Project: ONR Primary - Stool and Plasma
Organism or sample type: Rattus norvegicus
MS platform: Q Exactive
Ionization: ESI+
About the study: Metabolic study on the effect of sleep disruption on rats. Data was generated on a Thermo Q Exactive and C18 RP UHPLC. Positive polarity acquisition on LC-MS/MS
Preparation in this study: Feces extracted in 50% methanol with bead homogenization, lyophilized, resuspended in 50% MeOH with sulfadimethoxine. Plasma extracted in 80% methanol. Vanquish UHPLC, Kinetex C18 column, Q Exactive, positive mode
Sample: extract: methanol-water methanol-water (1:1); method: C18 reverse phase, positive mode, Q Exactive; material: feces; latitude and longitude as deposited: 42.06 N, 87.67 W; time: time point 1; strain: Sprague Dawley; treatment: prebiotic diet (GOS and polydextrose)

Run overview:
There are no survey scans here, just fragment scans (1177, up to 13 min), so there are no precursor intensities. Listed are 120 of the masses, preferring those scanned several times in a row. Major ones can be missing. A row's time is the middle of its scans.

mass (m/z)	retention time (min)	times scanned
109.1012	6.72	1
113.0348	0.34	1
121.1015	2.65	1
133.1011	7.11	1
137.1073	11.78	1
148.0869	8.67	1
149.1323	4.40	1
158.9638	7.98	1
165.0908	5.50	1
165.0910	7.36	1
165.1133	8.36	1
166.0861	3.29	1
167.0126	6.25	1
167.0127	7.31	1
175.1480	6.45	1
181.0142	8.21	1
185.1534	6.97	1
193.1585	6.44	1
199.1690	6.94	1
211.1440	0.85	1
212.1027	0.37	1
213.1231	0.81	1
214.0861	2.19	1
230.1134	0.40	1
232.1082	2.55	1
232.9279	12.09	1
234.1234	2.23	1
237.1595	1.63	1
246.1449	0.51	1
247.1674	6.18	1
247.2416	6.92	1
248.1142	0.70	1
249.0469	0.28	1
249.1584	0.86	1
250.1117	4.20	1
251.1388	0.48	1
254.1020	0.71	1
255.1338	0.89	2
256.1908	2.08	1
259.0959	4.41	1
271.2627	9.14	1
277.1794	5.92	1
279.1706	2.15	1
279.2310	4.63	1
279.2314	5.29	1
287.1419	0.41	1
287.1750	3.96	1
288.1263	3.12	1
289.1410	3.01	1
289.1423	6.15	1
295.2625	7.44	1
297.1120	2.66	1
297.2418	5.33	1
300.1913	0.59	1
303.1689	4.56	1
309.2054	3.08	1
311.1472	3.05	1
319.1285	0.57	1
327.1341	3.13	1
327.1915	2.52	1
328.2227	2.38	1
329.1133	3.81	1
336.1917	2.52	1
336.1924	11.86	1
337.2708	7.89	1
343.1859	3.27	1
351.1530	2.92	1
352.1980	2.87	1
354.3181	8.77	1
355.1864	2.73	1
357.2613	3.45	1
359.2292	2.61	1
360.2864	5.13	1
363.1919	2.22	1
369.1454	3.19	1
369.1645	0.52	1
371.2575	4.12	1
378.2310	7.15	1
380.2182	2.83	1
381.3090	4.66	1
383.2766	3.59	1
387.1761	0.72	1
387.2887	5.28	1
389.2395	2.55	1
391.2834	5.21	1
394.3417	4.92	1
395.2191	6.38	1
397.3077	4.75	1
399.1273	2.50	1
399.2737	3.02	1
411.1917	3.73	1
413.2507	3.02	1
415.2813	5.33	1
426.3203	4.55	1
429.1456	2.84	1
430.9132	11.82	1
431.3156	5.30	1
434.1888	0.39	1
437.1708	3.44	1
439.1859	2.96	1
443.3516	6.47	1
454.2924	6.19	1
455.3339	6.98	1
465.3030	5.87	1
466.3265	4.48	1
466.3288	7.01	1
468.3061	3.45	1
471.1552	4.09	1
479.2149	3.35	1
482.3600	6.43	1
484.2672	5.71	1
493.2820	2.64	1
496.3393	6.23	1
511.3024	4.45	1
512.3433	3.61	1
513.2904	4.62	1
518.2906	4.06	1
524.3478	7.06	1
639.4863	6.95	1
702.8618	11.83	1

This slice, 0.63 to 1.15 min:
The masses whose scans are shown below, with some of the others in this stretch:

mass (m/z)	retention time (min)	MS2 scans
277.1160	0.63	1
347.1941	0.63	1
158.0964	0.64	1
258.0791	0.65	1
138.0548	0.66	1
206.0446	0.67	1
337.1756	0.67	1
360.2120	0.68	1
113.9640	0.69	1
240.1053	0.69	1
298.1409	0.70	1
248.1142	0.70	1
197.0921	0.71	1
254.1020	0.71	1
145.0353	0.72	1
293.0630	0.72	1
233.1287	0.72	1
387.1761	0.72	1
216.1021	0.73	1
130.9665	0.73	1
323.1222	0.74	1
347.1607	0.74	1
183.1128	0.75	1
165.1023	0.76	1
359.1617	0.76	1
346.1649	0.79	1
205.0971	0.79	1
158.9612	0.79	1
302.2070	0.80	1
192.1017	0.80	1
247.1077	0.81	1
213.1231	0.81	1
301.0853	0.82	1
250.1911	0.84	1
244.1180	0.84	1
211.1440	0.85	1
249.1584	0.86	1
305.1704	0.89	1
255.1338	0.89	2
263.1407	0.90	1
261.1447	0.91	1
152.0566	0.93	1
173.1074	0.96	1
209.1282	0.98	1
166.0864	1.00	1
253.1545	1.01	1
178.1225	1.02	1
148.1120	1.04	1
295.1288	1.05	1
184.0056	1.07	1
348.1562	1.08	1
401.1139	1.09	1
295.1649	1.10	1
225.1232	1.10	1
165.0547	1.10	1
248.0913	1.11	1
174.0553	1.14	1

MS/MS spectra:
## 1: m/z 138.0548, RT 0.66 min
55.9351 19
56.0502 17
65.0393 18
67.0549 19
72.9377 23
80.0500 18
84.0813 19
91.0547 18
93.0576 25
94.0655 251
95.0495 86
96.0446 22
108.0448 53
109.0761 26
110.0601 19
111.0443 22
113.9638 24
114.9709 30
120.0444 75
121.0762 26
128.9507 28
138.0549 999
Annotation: The ion is C7H8NO2+. Confidence 1.00.
Annotated peaks:
  56.0502 = C3H6N+ (C4H2O2 lost)
  65.0393 = C5H5+ (C2H3NO2 lost)
  67.0549 = C5H7+ (C2HNO2 lost)
  80.0500 = C5H6N+ (C2H2O2 lost)
  94.0655 = C6H8N+ (CO2 lost)
  95.0495 = C6H7O+ (HNCO lost)
  96.0446 = C5H6NO+ (C2H2O lost)
  108.0448 = C6H6NO+ (CH2O lost)
  110.0601 = C6H8NO+ (CO lost)
  111.0443 = C6H7O2+ (HCN lost)
  120.0444 = C7H6NO+ (H2O lost)
  138.0549 = C7H8NO2+ (precursor)

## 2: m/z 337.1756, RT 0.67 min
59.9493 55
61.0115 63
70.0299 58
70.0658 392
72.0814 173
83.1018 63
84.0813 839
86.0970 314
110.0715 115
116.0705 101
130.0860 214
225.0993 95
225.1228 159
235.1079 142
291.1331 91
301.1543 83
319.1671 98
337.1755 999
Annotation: Tentative composition C17H25N2O5+. Confidence 0.67.
Annotated peaks:
  70.0658 = C4H8N+
  72.0814 = C4H10N+
  84.0813 = C5H10N+
  86.0970 = C5H12N+
  116.0705 = C5H10NO2+
  130.0860 = C6H12NO2+
  225.0993 = C11H15NO4+•
  225.1228 = C11H17N2O3+ (C6H8O2 lost)
  235.1079 = C12H15N2O3+ (C5H10O2 lost)
  291.1331 = C15H19N2O4+ (C2H6O lost)
  301.1543 = C17H21N2O3+ (2 H2O lost)
  319.1671 = C17H23N2O4+ (H2O lost)
  337.1755 = C17H25N2O5+ (precursor)

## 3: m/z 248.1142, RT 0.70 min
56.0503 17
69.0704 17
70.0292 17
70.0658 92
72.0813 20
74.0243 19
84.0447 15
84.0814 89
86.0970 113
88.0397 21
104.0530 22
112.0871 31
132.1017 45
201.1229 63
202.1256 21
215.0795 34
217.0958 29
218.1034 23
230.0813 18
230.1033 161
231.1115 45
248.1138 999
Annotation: Ion C11H14N5O2+; neutral C11H13N5O2, RDBE 8; structure open.
Annotated peaks:
  56.0503 = C3H6N+ (C8H8N4O2 lost)
  69.0704 = C5H9+ (C6H5N5O2 lost)
  70.0292 = C3H4NO+ (C8H10N4O lost)
  70.0658 = C4H8N+ (C7H6N4O2 lost)
  72.0813 = C4H10N+ (C7H4N4O2 lost)
  74.0243 = C2H4NO2+ (C9H10N4 lost)
  84.0447 = C4H6NO+ (C7H8N4O lost)
  84.0814 = C5H10N+ (C6H4N4O2 lost)
  88.0397 = C3H6NO2+ (C8H8N4 lost)
  112.0871 = C5H10N3+ (C6H4N2O2 lost)
  215.0795 = C10H9N5O+•
  217.0958 = C10H11N5O+•
  218.1034 = C10H12N5O+ (CH2O lost)
  230.1033 = C11H12N5O+ (H2O lost)
  231.1115 = C11H13N5O+•
  248.1138 = C11H14N5O2+ (precursor)

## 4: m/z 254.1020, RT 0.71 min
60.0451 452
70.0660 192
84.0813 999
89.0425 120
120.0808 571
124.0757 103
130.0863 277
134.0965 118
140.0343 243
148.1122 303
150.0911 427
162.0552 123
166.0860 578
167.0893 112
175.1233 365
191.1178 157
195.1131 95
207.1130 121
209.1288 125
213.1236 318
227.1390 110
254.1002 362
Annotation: Ion C12H16NO5+, likely [M+H]+ of C12H15NO5; structure open. This scan alone may not settle the call. Confidence 0.90.
Annotated peaks:
  60.0451 = C2H6NO+ (C10H10O4 lost)
  70.0660 = C4H8N+ (C8H8O5 lost)
  84.0813 = C5H10N+ (C7H6O5 lost)
  120.0808 = C8H10N+ (C4H6O5 lost)
  124.0757 = C7H10NO+ (C5H6O4 lost)
  130.0863 = C6H12NO2+ (C6H4O3 lost)
  134.0965 = C9H12N+ (C3H4O5 lost)
  140.0343 = C6H6NO3+ (C6H10O2 lost)
  148.1122 = C10H14N+ (C2H2O5 lost)
  150.0911 = C9H12NO+ (C3H4O4 lost)
  162.0552 = C9H8NO2+ (C3H8O3 lost)
  166.0860 = C9H12NO2+ (C3H4O3 lost)
  254.1002 = C12H16NO5+ (precursor)

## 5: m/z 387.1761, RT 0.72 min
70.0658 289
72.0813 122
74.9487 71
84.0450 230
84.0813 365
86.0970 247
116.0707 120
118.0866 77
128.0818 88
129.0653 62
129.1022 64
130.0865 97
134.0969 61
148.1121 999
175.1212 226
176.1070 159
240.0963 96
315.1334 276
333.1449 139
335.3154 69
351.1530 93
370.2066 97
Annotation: Tentative composition C17H27N2O8+. Confidence 0.69.
Annotated peaks:
  70.0658 = C4H8N+
  72.0813 = C4H10N+
  84.0450 = C4H6NO+
  84.0813 = C5H10N+
  86.0970 = C5H12N+
  116.0707 = C5H10NO2+
  118.0866 = C5H12NO2+
  129.0653 = C5H9N2O2+
  129.1022 = C6H13N2O+
  130.0865 = C6H12NO2+
  134.0969 = C9H12N+
  148.1121 = C10H14N+
  176.1070 = C11H14NO+
  315.1334 = C17H19N2O4+
  333.1449 = C17H21N2O5+ (3 H2O lost)

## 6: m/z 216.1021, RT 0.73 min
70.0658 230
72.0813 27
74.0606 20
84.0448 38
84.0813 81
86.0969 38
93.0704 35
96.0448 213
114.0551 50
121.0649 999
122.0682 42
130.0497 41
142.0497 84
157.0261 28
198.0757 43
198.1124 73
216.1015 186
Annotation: The ion is C13H14NO2+. Confidence 1.00.
Annotated peaks:
  70.0658 = C4H8N+ (C9H6O2 lost)
  84.0813 = C5H10N+ (C8H4O2 lost)
  96.0448 = C5H6NO+ (C8H8O lost)
  114.0551 = C5H8NO2+ (C8H6 lost)
  121.0649 = C8H9O+ (C5H5NO lost)
  216.1015 = C13H14NO2+ (precursor)

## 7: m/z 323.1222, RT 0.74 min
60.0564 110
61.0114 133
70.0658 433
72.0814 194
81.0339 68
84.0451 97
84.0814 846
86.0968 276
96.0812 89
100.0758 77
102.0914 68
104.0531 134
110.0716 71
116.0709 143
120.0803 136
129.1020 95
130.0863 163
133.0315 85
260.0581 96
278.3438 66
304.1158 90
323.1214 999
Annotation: Small ions: 130.0863 C6H12NO2+, 120.0803 C8H10N+, 116.0709 C5H10NO2+, 110.0716 C5H8N3+, 102.0914 C5H12NO+, 100.0758 C5H10NO+, 96.0812 C6H10N+, 86.0968 C5H12N+, 84.0814 C5H10N+, 84.0451 C4H6NO+, 81.0339 C5H5O+, 72.0814 C4H10N+, 70.0658 C4H8N+.

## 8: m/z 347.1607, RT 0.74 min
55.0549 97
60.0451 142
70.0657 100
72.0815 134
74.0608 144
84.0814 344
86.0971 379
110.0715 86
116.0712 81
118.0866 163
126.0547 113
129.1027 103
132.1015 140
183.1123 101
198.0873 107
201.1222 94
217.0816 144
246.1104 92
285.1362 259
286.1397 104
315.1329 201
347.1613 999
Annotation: Small ions: 129.1027 C6H13N2O+, 118.0866 C5H12NO2+, 116.0712 C5H10NO2+, 110.0715 C5H8N3+, 86.0971 C5H12N+, 84.0814 C5H10N+, 74.0608 C3H8NO+, 72.0815 C4H10N+, 70.0657 C4H8N+, 60.0451 C2H6NO+, 55.0549 C4H7+.

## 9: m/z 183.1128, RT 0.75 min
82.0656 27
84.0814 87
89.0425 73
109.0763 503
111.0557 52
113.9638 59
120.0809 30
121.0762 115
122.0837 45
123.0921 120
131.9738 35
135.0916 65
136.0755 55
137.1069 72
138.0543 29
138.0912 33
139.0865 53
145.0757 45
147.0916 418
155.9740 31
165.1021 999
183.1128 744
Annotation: The ion is C9H15N2O2+. Confidence 0.97.
Annotated peaks:
  84.0814 = C5H10N+ (C4H5NO2 lost)
  109.0763 = C6H9N2+ (C3H6O2 lost)
  111.0557 = C5H7N2O+ (C4H8O lost)
  121.0762 = C7H9N2+ (C2H6O2 lost)
  123.0921 = C7H11N2+ (C2H4O2 lost)
  135.0916 = C8H11N2+ (CH4O2 lost)
  136.0755 = C8H10NO+ (CH5NO lost)
  137.1069 = C8H13N2+ (CH2O2 lost)
  139.0865 = C7H11N2O+ (C2H4O lost)
  147.0916 = C9H11N2+ (2 H2O lost)
  165.1021 = C9H13N2O+ (H2O lost)
  183.1128 = C9H15N2O2+ (precursor)

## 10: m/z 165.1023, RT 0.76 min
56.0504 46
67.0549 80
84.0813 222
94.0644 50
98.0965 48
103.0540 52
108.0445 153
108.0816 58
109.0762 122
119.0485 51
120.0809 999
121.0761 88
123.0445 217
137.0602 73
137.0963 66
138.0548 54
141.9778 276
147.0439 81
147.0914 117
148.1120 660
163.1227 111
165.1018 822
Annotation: Tentative composition C9H13N2O+. Confidence 0.52.
Structure candidates for C9H12N2O [M+H]+, most likely first:
  NC(=O)C(N)Cc1ccccc1, p=0.24
  none of these, p=0.76
Annotated peaks:
  56.0504 = C3H6N+ (C6H7NO lost)
  67.0549 = C5H7+ (C4H6N2O lost)
  84.0813 = C5H10N+ (C4H3NO lost)
  94.0644 = C6H8N+ (C3H5NO lost)
  98.0965 = C6H12N+ (C3HNO lost)
  103.0540 = C8H7+ (CH6N2O lost)
  108.0445 = C6H6NO+ (C3H7N lost)
  108.0816 = C7H10N+ (C2H3NO lost)
  109.0762 = C6H9N2+ (C3H4O lost)
  119.0485 = C8H7O+ (CH6N2 lost)
  120.0809 = C8H10N+ (CH3NO lost)
  121.0761 = C7H9N2+ (C2H4O lost)
  147.0914 = C9H11N2+ (H2O lost)
  165.1018 = C9H13N2O+ (precursor)

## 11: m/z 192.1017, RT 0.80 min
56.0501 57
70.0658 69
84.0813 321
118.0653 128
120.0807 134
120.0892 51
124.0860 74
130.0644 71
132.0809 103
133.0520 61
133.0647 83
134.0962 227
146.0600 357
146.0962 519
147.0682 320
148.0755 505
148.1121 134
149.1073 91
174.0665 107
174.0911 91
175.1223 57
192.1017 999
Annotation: The ion is C11H14NO2+. Confidence 1.00.
Annotated peaks:
  56.0501 = C3H6N+ (C8H8O2 lost)
  70.0658 = C4H8N+ (C7H6O2 lost)
  84.0813 = C5H10N+ (C6H4O2 lost)
  118.0653 = C8H8N+ (C3H6O2 lost)
  120.0807 = C8H10N+ (C3H4O2 lost)
  130.0644 = C9H8N+ (C2H6O2 lost)
  132.0809 = C9H10N+ (C2H4O2 lost)
  133.0520 = C8H7NO+•
  133.0647 = C9H9O+ (C2H5NO lost)
  134.0962 = C9H12N+ (C2H2O2 lost)
  146.0600 = C9H8NO+ (C2H6O lost)
  146.0962 = C10H12N+ (CH2O2 lost)
  147.0682 = C9H9NO+•
  148.0755 = C9H10NO+ (C2H4O lost)
  148.1121 = C10H14N+ (CO2 lost)
  174.0911 = C11H12NO+ (H2O lost)
  192.1017 = C11H14NO2+ (precursor)

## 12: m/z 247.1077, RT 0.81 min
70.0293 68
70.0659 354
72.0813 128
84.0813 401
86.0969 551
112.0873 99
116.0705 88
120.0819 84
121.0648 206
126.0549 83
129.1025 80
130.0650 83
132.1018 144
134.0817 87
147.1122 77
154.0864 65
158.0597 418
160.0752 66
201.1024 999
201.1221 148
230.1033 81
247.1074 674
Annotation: Tentative composition C13H15N2O3+. Confidence 0.76.
Annotated peaks:
  70.0293 = C3H4NO+ (C10H11NO2 lost)
  70.0659 = C4H8N+ (C9H7NO3 lost)
  72.0813 = C4H10N+ (C9H5NO3 lost)
  84.0813 = C5H10N+ (C8H5NO3 lost)
  116.0705 = C5H10NO2+ (C8H5NO lost)
  120.0819 = C8H10N+ (C5H5NO3 lost)
  121.0648 = C8H9O+ (C5H6N2O2 lost)
  126.0549 = C6H8NO2+ (C7H7NO lost)
  130.0650 = C9H8N+ (C4H7NO3 lost)
  154.0864 = C8H12NO2+ (C5H3NO lost)
  158.0597 = C10H8NO+ (C3H7NO2 lost)
  160.0752 = C10H10NO+ (C3H5NO2 lost)
  201.1024 = C12H13N2O+ (CH2O2 lost)
  247.1074 = C13H15N2O3+ (precursor)

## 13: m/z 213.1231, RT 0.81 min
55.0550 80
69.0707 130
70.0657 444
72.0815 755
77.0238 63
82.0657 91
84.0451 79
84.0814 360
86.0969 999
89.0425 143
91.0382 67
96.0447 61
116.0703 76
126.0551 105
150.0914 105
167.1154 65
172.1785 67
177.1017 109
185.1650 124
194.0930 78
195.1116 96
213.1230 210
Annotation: Ion C10H17N2O3+, likely [M+H]+ of C10H16N2O3; structure open. Confidence 0.80.
Structure candidates for C10H16N2O3 [M+H]+, most likely first:
  Pro-Pro, O=C(O)C1CCCN1C(=O)C1CCCN1, p=0.15
  none of these, p=0.85
Annotated peaks:
  55.0550 = C4H7+ (C6H10N2O3 lost)
  69.0707 = C5H9+ (C5H8N2O3 lost)
  70.0657 = C4H8N+ (C6H9NO3 lost)
  72.0815 = C4H10N+ (C6H7NO3 lost)
  77.0238 = C2H5O3+ (C8H12N2 lost)
  82.0657 = C5H8N+ (C5H9NO3 lost)
  84.0451 = C4H6NO+ (C6H11NO2 lost)
  84.0814 = C5H10N+ (C5H7NO3 lost)
  86.0969 = C5H12N+ (C5H5NO3 lost)
  91.0382 = C3H7O3+ (C7H10N2 lost)
  96.0447 = C5H6NO+ (C5H11NO2 lost)
  116.0703 = C5H10NO2+ (C5H7NO lost)
  126.0551 = C6H8NO2+ (C4H9NO lost)
  150.0914 = C9H12NO+ (CH5NO2 lost)
  177.1017 = C10H13N2O+ (2 H2O lost)
  213.1230 = C10H17N2O3+ (precursor)

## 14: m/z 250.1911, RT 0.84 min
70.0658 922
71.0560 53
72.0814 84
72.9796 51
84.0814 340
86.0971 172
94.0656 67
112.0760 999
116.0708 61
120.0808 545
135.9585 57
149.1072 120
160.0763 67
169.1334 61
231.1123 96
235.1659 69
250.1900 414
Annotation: Ion C14H24N3O+, likely [M+H]+ of C14H23N3O; structure open. Confidence 0.74.
Annotated peaks:
  70.0658 = C4H8N+ (C10H16N2O lost)
  72.0814 = C4H10N+ (C10H14N2O lost)
  84.0814 = C5H10N+ (C9H14N2O lost)
  86.0971 = C5H12N+ (C9H12N2O lost)
  94.0656 = C6H8N+ (C8H16N2O lost)
  112.0760 = C6H10NO+ (C8H14N2 lost)
  120.0808 = C8H10N+ (C6H14N2O lost)
  149.1072 = C9H13N2+ (C5H11NO lost)
  169.1334 = C9H17N2O+ (C5H7N lost)
  250.1900 = C14H24N3O+ (precursor)

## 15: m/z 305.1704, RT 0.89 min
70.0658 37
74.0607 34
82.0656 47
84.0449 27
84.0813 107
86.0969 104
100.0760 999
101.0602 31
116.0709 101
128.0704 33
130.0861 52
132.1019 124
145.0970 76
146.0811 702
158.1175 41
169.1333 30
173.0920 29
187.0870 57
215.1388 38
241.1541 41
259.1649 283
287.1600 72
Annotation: Ion C13H25N2O6+, likely [M+H]+ of C13H24N2O6; structure open. Confidence 0.99.
Structure candidates for C13H24N2O6 [M+H]+, most likely first:
  CCC(C)C(NC(=O)C(NC(C)C(=O)O)C(C)O)C(=O)O (in silico), p=0.05
  CCC(C)C(NC(=O)C(C)NC(C(=O)O)C(C)O)C(=O)O (in silico), p=0.05
  none of these, p=0.90
Annotated peaks:
  82.0656 = C5H8N+
  84.0813 = C5H10N+
  86.0969 = C5H12N+
  100.0760 = C5H10NO+
  116.0709 = C5H10NO2+ (C8H15NO4 lost)
  130.0861 = C6H12NO2+ (C7H13NO4 lost)
  132.1019 = C6H14NO2+ (C7H11NO4 lost)
  145.0970 = C6H13N2O2+ (C7H12O4 lost)
  146.0811 = C6H12NO3+ (C7H13NO3 lost)
  158.1175 = C8H16NO2+ (C5H9NO4 lost)
  187.0870 = C11H11N2O+
  241.1541 = C12H21N2O3+ (CH2O2 + H2O lost)
  259.1649 = C12H23N2O4+ (CH2O2 lost)
  287.1600 = C13H23N2O5+ (H2O lost)

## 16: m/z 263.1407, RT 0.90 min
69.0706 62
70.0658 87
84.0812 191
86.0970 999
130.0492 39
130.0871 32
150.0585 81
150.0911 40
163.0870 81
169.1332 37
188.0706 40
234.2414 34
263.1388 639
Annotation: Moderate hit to H-Ile-Met-OH, CCC(C)C(N)C(=O)NC(CCSC)C(=O)O; C11H22N2O3S as [M+H]+. The formula is firmer than the structure. The spectrum does not separate it from Leu-met (CSCCC(NC(=O)C(N)CC(C)C)C(=O)O).
Annotated peaks:
  69.0706 = C5H9+ (C6H14N2O3S lost)
  70.0658 = C4H8N+ (C7H15NO3S lost)
  84.0812 = C5H10N+ (C6H13NO3S lost)
  86.0970 = C5H12N+ (C6H11NO3S lost)
  150.0585 = C5H12NO2S+ (C6H11NO lost)
  169.1332 = C9H17N2O+ (C2H6O2S lost)

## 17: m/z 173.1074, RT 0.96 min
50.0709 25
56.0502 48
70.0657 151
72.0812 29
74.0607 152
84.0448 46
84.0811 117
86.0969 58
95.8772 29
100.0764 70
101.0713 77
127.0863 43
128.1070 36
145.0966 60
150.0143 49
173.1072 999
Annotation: Small ions: 70.0657 C4H8N+, 56.0502 C3H6N+.

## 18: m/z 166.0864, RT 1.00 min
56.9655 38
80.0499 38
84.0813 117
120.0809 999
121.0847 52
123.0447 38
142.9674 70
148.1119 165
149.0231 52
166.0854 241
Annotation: Tentatively Phenylalanine, NC(Cc1ccccc1)C(=O)O (C9H11NO2, [M+H]+). Confidence 0.64.
Structure candidates for C9H11NO2 [M+H]+, most likely first:
  Phenylalanine, NC(Cc1ccccc1)C(=O)O, p=0.64
  none of these, p=0.36
Annotated peaks:
  84.0813 = C5H10N+ (C4H2O2 lost)
  120.0809 = C8H10N+ (CH2O2 lost)
  166.0854 = C9H12NO2+ (precursor)

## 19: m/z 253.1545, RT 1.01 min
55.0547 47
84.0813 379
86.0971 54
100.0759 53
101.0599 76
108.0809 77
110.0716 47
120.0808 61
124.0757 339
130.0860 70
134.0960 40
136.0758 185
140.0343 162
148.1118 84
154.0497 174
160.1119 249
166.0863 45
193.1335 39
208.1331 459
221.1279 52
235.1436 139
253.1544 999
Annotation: Tentative composition C13H21N2O3+. Confidence 0.57.
Annotated peaks:
  55.0547 = C4H7+ (C9H14N2O3 lost)
  84.0813 = C5H10N+ (C8H11NO3 lost)
  86.0971 = C5H12N+ (C8H9NO3 lost)
  100.0759 = C5H10NO+ (C8H11NO2 lost)
  101.0599 = C5H9O2+ (C8H12N2O lost)
  108.0809 = C7H10N+ (C6H11NO3 lost)
  120.0808 = C8H10N+ (C5H11NO3 lost)
  124.0757 = C7H10NO+ (C6H11NO2 lost)
  130.0860 = C6H12NO2+ (C7H9NO lost)
  134.0960 = C9H12N+ (C4H9NO3 lost)
  136.0758 = C8H10NO+ (C5H11NO2 lost)
  140.0343 = C6H6NO3+ (C7H15N lost)
  148.1118 = C10H14N+ (C3H7NO3 lost)
  154.0497 = C7H8NO3+ (C6H13N lost)
  160.1119 = C11H14N+ (C2H7NO3 lost)
  166.0863 = C9H12NO2+ (C4H9NO lost)
  193.1335 = C11H17N2O+ (C2H4O2 lost)
  208.1331 = C12H18NO2+ (CH3NO lost)
  221.1279 = C12H17N2O2+ (CH4O lost)
  235.1436 = C13H19N2O2+ (H2O lost)
  253.1544 = C13H21N2O3+ (precursor)

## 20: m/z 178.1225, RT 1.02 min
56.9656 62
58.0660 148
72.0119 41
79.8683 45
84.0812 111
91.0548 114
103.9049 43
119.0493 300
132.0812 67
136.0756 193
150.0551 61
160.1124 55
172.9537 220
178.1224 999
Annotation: Ion C11H16NO+, likely [M+H]+ of C11H15NO; structure open. Confidence 0.97.
Annotated peaks:
  58.0660 = C3H8N+ (C8H8O lost)
  84.0812 = C5H10N+ (C6H6O lost)
  91.0548 = C7H7+ (C4H9NO lost)
  119.0493 = C8H7O+ (C3H9N lost)
  132.0812 = C9H10N+ (C2H6O lost)
  136.0756 = C8H10NO+ (C3H6 lost)
  160.1124 = C11H14N+ (H2O lost)
  178.1224 = C11H16NO+ (precursor)

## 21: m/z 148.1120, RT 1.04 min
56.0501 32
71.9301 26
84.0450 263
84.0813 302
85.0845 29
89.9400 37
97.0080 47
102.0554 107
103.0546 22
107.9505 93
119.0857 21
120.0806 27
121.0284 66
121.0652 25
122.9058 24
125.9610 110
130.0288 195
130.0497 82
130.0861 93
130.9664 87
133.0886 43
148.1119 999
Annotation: Tentative composition C10H14N+. Possibly formed in the source.

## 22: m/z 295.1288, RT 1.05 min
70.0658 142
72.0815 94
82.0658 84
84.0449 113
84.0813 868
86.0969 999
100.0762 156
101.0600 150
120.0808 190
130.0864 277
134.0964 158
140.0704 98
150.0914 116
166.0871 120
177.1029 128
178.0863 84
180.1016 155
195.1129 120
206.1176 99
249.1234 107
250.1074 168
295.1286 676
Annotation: Ion C14H19N2O5+, likely [M+H]+ of C14H18N2O5; structure open. Confidence 0.89. Likely class: Carboxylic acids and derivatives.
Annotated peaks:
  70.0658 = C4H8N+
  72.0815 = C4H10N+
  82.0658 = C5H8N+
  84.0449 = C4H6NO+
  84.0813 = C5H10N+
  86.0969 = C5H12N+
  100.0762 = C5H10NO+ (C9H9NO4 lost)
  101.0600 = C5H9O2+ (C9H10N2O3 lost)
  120.0808 = C8H10N+ (C6H9NO5 lost)
  130.0864 = C6H12NO2+ (C8H7NO3 lost)
  134.0964 = C9H12N+ (C5H7NO5 lost)
  140.0704 = C7H10NO2+ (C7H9NO3 lost)
  150.0914 = C9H12NO+ (C5H7NO4 lost)
  166.0871 = C9H12NO2+ (C5H7NO3 lost)
  177.1029 = C10H13N2O+ (C4H6O4 lost)
  178.0863 = C10H12NO2+ (C4H7NO3 lost)
  180.1016 = C10H14NO2+ (C4H5NO3 lost)
  195.1129 = C10H15N2O2+ (C4H4O3 lost)
  206.1176 = C12H16NO2+ (C2H3NO3 lost)
  249.1234 = C13H17N2O3+ (CH2O2 lost)
  250.1074 = C13H16NO4+ (CH3NO lost)
  295.1286 = C14H19N2O5+ (precursor)

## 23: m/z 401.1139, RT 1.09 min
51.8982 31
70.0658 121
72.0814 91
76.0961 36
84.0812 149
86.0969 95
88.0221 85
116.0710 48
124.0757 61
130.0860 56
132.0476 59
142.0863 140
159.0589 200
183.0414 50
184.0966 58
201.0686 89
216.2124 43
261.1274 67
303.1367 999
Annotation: Tentatively S-acetylphosphopantotheine, CC(=O)SCCNC(=O)CCNC(=O)C(O)C(C)(C)COP(=O)(O)O (C13H25N2O8PS, [M+H]+). Confidence 0.66.
Structure candidates for C13H25N2O8PS [M+H]+, most likely first:
  S-acetylphosphopantotheine, CC(=O)SCCNC(=O)CCNC(=O)C(O)C(C)(C)COP(=O)(O)O, p=0.66
  none of these, p=0.34
Annotated peaks:
  70.0658 = C4H8N+
  72.0814 = C4H10N+
  84.0812 = C5H10N+
  86.0969 = C5H12N+
  88.0221 = C3H6NS+
  116.0710 = C5H10NO2+
  124.0757 = C7H10NO+
  130.0860 = C6H12NO2+
  132.0476 = C5H10NOS+
  142.0863 = C7H12NO2+
  159.0589 = C6H11N2OS+
  183.0414 = C5H12O5P+
  184.0966 = C9H14NO3+
  261.1274 = C11H21N2O3S+ (C2H5O5P lost)
  303.1367 = C13H23N2O4S+ (H3PO4 lost)

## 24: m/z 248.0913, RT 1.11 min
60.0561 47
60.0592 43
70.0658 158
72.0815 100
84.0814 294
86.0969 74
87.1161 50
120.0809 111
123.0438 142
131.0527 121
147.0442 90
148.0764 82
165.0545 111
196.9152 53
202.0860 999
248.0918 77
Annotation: Ion C13H14NO4+, likely [M+H]+ of C13H13NO4; structure open. Confidence 0.86.
Structure candidates for C13H13NO4 [M+H]+, most likely first:
  2-(but-2-ynoylamino)-3-(4-hydroxyphenyl)propanoic acid, CC#CC(=O)NC(Cc1ccc(O)cc1)C(=O)O, p=0.45
  none of these, p=0.55
Annotated peaks:
  70.0658 = C4H8N+ (C9H6O4 lost)
  84.0814 = C5H10N+ (C8H4O4 lost)
  120.0809 = C8H10N+ (C5H4O4 lost)
  123.0438 = C7H7O2+ (C6H7NO2 lost)
  147.0442 = C9H7O2+ (C4H7NO2 lost)
  148.0764 = C9H10NO+ (C4H4O3 lost)
  165.0545 = C9H9O3+ (C4H5NO lost)
  202.0860 = C12H12NO2+ (CH2O2 lost)
  248.0918 = C13H14NO4+ (precursor)

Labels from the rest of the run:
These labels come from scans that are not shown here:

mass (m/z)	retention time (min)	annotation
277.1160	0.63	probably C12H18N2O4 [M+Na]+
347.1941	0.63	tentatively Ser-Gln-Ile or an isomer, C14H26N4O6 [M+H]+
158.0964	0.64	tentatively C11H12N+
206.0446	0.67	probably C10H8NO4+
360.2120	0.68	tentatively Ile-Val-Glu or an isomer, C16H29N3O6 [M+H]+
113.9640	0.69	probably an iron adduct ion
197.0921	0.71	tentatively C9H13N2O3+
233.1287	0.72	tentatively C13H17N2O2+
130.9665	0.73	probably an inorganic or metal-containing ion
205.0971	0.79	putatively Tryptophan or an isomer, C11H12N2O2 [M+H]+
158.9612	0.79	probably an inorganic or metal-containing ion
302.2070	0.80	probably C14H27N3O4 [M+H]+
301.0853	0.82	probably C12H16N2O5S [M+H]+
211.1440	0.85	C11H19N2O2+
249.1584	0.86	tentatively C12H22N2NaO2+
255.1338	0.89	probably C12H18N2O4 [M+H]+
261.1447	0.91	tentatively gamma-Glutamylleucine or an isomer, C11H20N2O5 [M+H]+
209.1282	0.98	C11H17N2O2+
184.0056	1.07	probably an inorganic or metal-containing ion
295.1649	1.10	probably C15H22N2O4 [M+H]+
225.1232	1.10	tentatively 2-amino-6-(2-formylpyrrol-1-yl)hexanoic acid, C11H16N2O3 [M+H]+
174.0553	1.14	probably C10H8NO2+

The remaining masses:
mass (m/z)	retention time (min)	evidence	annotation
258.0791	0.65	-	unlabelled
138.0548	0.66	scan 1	C7H8NO2+
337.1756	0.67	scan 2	tentatively C17H25N2O5+
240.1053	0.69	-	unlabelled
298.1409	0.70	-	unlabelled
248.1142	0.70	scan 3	C11H14N5O2+
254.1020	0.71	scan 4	probably C12H15NO5 [M+H]+
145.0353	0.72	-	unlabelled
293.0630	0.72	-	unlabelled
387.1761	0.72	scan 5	tentatively C17H27N2O8+
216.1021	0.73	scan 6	C13H14NO2+
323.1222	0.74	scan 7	unlabelled
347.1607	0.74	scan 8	unlabelled
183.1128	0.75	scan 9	C9H15N2O2+
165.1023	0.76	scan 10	tentatively C9H13N2O+
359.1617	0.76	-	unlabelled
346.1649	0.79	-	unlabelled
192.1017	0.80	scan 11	C11H14NO2+
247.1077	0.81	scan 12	tentatively C13H15N2O3+
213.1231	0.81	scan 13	probably C10H16N2O3 [M+H]+
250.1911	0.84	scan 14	probably C14H23N3O [M+H]+
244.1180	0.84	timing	probably [M+H-NH3]+ of the molecule that gives 261.1447 (tentatively gamma-Glutamylleucine or an isomer)
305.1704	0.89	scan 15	probably C13H24N2O6 [M+H]+
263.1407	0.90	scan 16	tentatively H-Ile-Met-OH or an isomer, C11H22N2O3S [M+H]+
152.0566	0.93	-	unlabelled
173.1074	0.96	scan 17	unlabelled
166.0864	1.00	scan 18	tentatively Phenylalanine, C9H11NO2 [M+H]+
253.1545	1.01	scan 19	tentatively C13H21N2O3+
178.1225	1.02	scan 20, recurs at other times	probably C11H15NO [M+H]+ (perhaps background, or a peak's tail)
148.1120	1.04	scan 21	tentatively C10H14N+
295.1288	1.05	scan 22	probably C14H18N2O5 [M+H]+
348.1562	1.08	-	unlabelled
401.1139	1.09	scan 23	tentatively S-acetylphosphopantotheine, C13H25N2O8PS [M+H]+
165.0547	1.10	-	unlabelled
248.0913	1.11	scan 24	probably C13H13NO4 [M+H]+

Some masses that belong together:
- At 0.91 min, 2 masses probably come from one molecule, tentatively gamma-Glutamylleucine or an isomer (C11H20N2O5): 261.1447 [M+H]+ and 244.1180 [M+H-NH3]+.